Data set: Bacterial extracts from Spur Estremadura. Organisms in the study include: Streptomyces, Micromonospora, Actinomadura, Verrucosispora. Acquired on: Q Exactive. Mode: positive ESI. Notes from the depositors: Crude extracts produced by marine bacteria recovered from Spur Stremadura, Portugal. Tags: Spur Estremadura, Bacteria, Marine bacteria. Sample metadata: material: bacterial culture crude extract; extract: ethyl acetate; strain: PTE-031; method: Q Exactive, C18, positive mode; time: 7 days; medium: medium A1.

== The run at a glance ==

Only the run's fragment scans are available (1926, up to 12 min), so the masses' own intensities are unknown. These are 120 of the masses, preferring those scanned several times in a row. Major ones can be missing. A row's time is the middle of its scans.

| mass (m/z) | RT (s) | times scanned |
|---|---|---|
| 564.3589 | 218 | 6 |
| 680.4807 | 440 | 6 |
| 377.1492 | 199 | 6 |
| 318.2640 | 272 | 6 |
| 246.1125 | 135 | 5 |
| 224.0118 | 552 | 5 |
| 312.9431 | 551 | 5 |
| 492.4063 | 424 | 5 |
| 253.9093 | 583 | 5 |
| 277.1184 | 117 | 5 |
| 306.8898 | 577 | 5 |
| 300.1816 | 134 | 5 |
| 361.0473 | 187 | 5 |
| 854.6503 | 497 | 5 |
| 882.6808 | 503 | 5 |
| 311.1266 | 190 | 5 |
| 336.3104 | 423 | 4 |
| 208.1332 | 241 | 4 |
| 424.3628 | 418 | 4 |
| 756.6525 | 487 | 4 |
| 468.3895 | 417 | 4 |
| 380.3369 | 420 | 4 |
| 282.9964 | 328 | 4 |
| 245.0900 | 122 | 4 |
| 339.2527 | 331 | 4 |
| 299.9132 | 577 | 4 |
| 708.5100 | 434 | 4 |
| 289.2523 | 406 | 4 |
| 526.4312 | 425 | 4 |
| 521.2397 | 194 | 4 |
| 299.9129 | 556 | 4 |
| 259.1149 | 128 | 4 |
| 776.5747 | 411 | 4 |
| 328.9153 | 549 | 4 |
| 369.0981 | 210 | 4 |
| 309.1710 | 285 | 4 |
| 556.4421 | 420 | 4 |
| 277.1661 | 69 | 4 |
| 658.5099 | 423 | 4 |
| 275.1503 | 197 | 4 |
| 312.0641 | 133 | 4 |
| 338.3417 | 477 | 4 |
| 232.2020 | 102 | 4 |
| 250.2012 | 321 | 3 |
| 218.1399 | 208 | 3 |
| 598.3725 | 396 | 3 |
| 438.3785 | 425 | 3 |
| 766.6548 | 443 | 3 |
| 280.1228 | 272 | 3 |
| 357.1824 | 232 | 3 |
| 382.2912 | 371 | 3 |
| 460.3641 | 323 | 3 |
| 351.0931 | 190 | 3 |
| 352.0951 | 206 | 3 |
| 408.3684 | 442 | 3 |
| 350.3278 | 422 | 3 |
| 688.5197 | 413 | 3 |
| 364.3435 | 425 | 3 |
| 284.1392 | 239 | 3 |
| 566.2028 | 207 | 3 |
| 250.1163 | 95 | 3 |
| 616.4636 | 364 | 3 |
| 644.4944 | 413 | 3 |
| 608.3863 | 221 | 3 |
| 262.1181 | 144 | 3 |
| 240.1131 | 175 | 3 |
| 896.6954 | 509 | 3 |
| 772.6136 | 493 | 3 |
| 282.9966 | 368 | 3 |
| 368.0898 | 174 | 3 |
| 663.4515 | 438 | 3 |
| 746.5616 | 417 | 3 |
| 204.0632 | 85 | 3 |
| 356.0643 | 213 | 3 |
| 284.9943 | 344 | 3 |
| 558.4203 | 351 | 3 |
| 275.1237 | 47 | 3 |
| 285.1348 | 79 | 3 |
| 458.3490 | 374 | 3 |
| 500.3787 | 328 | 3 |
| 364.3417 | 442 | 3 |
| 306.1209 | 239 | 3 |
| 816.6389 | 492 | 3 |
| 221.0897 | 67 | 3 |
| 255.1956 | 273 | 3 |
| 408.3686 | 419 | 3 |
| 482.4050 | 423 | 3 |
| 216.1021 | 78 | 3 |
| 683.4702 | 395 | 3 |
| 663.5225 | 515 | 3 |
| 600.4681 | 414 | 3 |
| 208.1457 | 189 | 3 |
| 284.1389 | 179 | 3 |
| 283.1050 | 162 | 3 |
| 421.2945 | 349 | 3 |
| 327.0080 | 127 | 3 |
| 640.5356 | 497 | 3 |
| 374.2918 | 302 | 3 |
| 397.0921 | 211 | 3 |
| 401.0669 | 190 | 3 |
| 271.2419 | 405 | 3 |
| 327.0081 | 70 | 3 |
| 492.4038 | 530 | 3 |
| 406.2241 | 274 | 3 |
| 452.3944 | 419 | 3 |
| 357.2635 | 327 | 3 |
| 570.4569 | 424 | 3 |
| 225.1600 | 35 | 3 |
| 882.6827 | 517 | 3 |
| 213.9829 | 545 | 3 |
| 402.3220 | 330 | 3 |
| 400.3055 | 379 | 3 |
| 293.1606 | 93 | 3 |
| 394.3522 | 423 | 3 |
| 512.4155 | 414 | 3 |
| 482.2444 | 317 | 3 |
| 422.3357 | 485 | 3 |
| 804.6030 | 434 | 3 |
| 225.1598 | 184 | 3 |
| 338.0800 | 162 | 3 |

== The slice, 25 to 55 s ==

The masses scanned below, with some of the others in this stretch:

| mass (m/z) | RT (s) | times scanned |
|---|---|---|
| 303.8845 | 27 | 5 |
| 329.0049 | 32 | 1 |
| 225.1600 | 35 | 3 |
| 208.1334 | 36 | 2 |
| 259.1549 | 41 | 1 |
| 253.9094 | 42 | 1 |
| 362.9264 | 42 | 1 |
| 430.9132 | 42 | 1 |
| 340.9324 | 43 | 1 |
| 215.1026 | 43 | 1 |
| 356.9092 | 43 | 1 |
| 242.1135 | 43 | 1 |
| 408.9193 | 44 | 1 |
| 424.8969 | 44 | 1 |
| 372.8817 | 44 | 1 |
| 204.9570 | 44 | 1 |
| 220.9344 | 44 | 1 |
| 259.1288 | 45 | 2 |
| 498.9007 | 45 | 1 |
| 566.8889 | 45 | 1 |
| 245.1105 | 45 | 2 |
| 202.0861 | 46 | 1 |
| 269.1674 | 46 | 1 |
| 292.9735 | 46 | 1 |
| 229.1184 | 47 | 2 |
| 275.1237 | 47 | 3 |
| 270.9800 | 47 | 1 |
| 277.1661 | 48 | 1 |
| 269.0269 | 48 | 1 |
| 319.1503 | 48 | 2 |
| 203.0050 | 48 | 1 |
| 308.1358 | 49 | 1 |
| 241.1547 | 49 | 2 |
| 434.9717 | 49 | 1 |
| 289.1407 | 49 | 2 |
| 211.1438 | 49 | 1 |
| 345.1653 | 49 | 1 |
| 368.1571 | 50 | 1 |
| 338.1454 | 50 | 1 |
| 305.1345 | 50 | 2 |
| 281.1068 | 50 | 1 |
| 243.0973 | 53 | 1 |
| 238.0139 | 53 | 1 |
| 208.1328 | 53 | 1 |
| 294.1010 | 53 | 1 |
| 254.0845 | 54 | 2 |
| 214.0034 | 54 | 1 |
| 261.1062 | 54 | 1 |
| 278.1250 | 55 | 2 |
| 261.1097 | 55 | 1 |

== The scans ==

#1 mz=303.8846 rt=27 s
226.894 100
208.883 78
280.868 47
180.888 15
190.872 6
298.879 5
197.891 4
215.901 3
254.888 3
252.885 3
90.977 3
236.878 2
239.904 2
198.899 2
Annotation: Likely inorganic or metal-containing ion.

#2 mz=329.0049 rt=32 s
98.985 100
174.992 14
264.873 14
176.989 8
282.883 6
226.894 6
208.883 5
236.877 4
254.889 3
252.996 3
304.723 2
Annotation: Likely inorganic or metal-containing ion.

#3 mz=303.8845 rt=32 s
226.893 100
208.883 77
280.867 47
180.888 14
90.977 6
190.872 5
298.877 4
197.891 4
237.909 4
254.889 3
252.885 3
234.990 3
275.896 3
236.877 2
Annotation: Likely inorganic or metal-containing ion.

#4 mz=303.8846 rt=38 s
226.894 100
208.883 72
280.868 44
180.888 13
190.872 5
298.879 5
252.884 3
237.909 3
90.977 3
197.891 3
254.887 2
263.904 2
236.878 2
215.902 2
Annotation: Likely inorganic or metal-containing ion.

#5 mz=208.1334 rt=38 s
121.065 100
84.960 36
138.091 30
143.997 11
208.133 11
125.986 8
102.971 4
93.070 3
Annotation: Composition C12H18NO2+; not identified further. Likely class: Phenols.

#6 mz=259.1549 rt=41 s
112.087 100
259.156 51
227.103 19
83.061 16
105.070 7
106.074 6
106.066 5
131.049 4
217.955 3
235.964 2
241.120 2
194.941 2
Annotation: Ion formula probably C14H19N4O+.

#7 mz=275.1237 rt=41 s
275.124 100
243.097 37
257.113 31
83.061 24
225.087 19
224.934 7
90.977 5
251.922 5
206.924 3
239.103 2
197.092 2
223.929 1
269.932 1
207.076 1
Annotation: Ion formula probably C11H19N2O6+.

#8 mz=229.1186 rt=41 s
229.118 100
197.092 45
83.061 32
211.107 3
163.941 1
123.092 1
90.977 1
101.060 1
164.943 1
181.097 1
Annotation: Ion formula probably C10H17N2O4+.

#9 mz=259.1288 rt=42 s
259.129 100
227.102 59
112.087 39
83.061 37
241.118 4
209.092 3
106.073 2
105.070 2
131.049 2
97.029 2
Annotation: Neutral losses: CH4O to 227.102. C11H19N2O5+; most likely C11H18N2O5 as [M+H]+. No structure assigned.

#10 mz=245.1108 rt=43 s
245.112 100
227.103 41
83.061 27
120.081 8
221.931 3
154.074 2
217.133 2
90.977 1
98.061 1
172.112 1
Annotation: Fragments with one fitting formula: 120.081 C8H10N+, 83.061 C4H7N2+. Commonly read as 120.081 (phenylalanine immonium), though other structures fit.

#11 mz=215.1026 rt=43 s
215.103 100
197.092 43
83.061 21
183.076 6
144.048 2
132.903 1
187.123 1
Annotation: Ion formula probably C9H15N2O4+.
Structure candidates for C9H14N2O4 [M+H]+, most likely first: 2-(hydroxymethyl)-5-(4H-pyrimidin-3-yl)oxolane-3,4-diol, OCC1OC(N2C=NC=CC2)C(O)C1O 0.30 | none of these 0.70

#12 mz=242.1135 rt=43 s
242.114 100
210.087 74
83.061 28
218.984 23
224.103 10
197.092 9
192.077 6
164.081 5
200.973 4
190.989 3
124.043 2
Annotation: Neutral losses: H2O to 224.103, CH4O to 210.087, CH3NO to 197.092. C10H16N3O4+; most likely C10H15N3O4 as [M+H]+. No structure assigned.

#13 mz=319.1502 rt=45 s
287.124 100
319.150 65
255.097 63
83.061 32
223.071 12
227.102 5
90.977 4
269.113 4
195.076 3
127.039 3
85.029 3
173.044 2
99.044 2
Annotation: Neutral losses: CH4O to 287.124. Fragments with one fitting formula: 83.061 C4H7N2+.

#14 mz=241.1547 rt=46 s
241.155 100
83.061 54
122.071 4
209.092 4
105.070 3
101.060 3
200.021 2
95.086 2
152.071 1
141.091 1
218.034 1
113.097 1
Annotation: C12H21N2O3+; most likely C12H20N2O3 as [M+H]+. No structure assigned.

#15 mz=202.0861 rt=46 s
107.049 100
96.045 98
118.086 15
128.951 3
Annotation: Ion formula probably C12H12NO2+.
Structure candidates for C12H11NO2 [M+H]+, most likely first: 1-[(4-hydroxyphenyl)methyl]pyrrole-2-carbaldehyde, O=Cc1cccn1Cc1ccc(O)cc1 0.06 | 4-(pyridin-3-yloxymethyl)phenol, Oc1ccc(COc2cccnc2)cc1 0.06 | 1-[(4-hydroxyphenyl)methyl]pyridin-4-one, O=c1ccn(Cc2ccc(O)cc2)cc1 0.03 | none of these 0.85

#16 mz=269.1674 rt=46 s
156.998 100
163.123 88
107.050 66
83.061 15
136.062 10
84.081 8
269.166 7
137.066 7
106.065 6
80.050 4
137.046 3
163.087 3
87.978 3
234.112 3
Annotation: Fragments with one fitting formula: 163.123 C10H15N2+, 107.050 C7H7O+, 106.065 C7H8N+, 84.081 C5H10N+, 83.061 C4H7N2+.

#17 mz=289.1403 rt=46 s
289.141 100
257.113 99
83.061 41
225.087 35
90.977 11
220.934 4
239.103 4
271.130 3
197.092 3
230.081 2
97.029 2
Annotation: Neutral losses: CH4O to 257.113. Fragments with one fitting formula: 83.061 C4H7N2+.

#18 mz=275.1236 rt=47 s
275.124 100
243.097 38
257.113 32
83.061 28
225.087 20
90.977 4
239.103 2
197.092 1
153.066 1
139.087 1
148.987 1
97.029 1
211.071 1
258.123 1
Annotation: Ion formula probably C11H19N2O6+.

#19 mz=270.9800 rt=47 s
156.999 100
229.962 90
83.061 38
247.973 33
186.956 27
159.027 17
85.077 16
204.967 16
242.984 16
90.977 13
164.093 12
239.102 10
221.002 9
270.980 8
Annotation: Unassigned.

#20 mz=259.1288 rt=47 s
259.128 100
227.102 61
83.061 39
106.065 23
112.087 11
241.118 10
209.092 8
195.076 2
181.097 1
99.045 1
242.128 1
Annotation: C11H19N2O5+; most likely C11H18N2O5 as [M+H]+. No structure assigned.

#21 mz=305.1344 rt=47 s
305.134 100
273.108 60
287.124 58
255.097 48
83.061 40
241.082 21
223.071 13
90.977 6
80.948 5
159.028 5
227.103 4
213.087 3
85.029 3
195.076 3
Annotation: Neutral losses: H2O to 287.124, CH4O to 273.108. C12H21N2O7+; most likely C12H20N2O7 as [M+H]+. No structure assigned.

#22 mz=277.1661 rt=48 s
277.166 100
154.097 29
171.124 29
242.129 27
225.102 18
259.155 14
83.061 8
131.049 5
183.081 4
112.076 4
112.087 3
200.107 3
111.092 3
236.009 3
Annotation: Ion formula probably C14H21N4O2+.

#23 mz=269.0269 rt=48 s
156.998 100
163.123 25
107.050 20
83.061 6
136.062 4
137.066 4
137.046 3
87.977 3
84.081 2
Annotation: No confident match or formula.

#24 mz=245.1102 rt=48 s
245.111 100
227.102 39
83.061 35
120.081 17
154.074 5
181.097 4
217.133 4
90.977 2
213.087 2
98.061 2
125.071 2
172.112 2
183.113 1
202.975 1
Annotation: Fragments with one fitting formula: 120.081 C8H10N+, 83.061 C4H7N2+. Commonly read as 120.081 (phenylalanine immonium), though other structures fit.

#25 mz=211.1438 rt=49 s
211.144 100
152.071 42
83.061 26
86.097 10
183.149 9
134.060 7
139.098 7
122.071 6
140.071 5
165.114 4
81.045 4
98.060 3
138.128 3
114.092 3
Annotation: C11H19N2O2+; most likely C11H18N2O2 as [M+H]+. No structure assigned. Likely class: Carboxylic acids and derivatives.
Structure candidates for C11H18N2O2 [M+H]+, most likely first: Cyclo(proline-leucine), CC(C)CC1NC(=O)C2CCCN2C1=O 0.35 | none of these 0.65

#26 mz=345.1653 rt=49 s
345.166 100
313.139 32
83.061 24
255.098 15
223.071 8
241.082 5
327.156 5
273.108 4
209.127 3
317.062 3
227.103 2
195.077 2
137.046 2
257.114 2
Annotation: Neutral losses: H2O to 327.156, CH4O to 313.139. Fragments with one fitting formula: 83.061 C4H7N2+. Candidate ion formulas, none certain: C15H25N2O7+ 0.67. Top candidate: [M+H]+ of C15H24N2O7.

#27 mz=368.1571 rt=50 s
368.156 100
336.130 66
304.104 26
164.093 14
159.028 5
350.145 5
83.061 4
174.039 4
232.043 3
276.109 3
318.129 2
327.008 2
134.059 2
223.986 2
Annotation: Neutral losses: CH4O to 336.130. Fragments with one fitting formula: 83.061 C4H7N2+. Candidate ion formulas, none certain: C15H22N5O6+ 0.09.

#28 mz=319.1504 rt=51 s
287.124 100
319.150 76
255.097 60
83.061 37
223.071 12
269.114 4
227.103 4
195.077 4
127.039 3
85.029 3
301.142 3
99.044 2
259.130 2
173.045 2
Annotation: Neutral losses: CH4O to 287.124. Fragments with one fitting formula: 83.061 C4H7N2+.

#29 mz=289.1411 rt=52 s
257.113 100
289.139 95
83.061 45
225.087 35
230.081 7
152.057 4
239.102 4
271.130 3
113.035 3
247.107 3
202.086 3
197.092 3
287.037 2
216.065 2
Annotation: Fragments with one fitting formula: 83.061 C4H7N2+. Candidate ion formulas, none certain: C13H17N6O2+ 0.83. Top candidate: [M+H]+ of C13H16N6O2.

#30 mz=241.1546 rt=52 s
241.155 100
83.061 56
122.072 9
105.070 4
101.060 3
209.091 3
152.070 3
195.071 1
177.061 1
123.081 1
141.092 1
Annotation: C12H21N2O3+; most likely C12H20N2O3 as [M+H]+. No structure assigned.

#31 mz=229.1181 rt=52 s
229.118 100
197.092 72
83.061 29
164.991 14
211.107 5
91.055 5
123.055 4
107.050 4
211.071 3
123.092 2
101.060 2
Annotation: Ion formula probably C10H17N2O4+.

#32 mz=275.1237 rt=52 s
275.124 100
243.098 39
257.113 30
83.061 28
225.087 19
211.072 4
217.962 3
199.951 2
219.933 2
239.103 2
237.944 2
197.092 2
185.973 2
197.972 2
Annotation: Ion formula probably C11H19N2O6+.

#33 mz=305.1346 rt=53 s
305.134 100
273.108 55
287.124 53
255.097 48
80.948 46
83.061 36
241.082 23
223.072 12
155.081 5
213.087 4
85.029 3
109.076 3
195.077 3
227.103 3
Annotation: Neutral losses: H2O to 287.124, CH4O to 273.108. C12H21N2O7+; most likely C12H20N2O7 as [M+H]+. No structure assigned.

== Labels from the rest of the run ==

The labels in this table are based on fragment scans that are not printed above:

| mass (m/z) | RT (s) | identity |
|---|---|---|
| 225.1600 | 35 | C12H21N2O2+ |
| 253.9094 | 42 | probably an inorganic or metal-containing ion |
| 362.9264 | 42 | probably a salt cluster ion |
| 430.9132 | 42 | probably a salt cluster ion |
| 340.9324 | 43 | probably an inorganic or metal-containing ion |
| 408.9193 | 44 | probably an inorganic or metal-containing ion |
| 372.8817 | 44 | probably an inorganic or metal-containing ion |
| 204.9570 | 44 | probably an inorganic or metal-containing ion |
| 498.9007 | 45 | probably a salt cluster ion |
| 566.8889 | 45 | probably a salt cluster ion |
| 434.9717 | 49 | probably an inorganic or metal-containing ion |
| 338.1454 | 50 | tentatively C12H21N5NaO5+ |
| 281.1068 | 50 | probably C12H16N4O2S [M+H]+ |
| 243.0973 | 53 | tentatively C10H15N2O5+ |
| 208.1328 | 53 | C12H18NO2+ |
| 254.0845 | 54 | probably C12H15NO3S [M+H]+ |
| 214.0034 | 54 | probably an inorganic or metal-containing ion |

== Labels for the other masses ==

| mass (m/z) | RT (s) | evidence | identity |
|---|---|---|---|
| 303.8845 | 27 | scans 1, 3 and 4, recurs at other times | probably an inorganic or metal-containing ion (perhaps background, or a peak's tail) |
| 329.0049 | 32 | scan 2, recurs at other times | probably an inorganic or metal-containing ion (perhaps background, or a peak's tail) |
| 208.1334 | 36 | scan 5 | C12H18NO2+ |
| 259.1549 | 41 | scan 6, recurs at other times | tentatively C14H19N4O+ (perhaps background, or a peak's tail) |
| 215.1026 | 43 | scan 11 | tentatively C9H15N2O4+ |
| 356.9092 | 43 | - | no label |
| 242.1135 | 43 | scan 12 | probably C10H15N3O4 [M+H]+ |
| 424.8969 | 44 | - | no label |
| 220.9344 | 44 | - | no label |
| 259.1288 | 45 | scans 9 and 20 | probably C11H18N2O5 [M+H]+ |
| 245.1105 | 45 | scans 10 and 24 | no label |
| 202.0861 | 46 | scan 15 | tentatively C12H12NO2+ |
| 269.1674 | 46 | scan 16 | no label |
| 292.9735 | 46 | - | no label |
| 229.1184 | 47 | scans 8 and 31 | tentatively C10H17N2O4+ |
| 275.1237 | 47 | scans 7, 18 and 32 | tentatively C11H19N2O6+ |
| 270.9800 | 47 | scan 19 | no label |
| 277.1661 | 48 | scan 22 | tentatively C14H21N4O2+ |
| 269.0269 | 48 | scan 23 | no label |
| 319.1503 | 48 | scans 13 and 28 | no label |
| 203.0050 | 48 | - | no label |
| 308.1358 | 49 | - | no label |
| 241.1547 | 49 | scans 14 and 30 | probably C12H20N2O3 [M+H]+ |
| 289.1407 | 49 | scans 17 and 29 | no label |
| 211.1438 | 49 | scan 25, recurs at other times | probably C11H18N2O2 [M+H]+ (perhaps background, or a peak's tail) |
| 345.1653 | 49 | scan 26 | no label |
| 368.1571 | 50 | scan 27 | no label |
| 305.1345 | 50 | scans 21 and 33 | probably C12H20N2O7 [M+H]+ |
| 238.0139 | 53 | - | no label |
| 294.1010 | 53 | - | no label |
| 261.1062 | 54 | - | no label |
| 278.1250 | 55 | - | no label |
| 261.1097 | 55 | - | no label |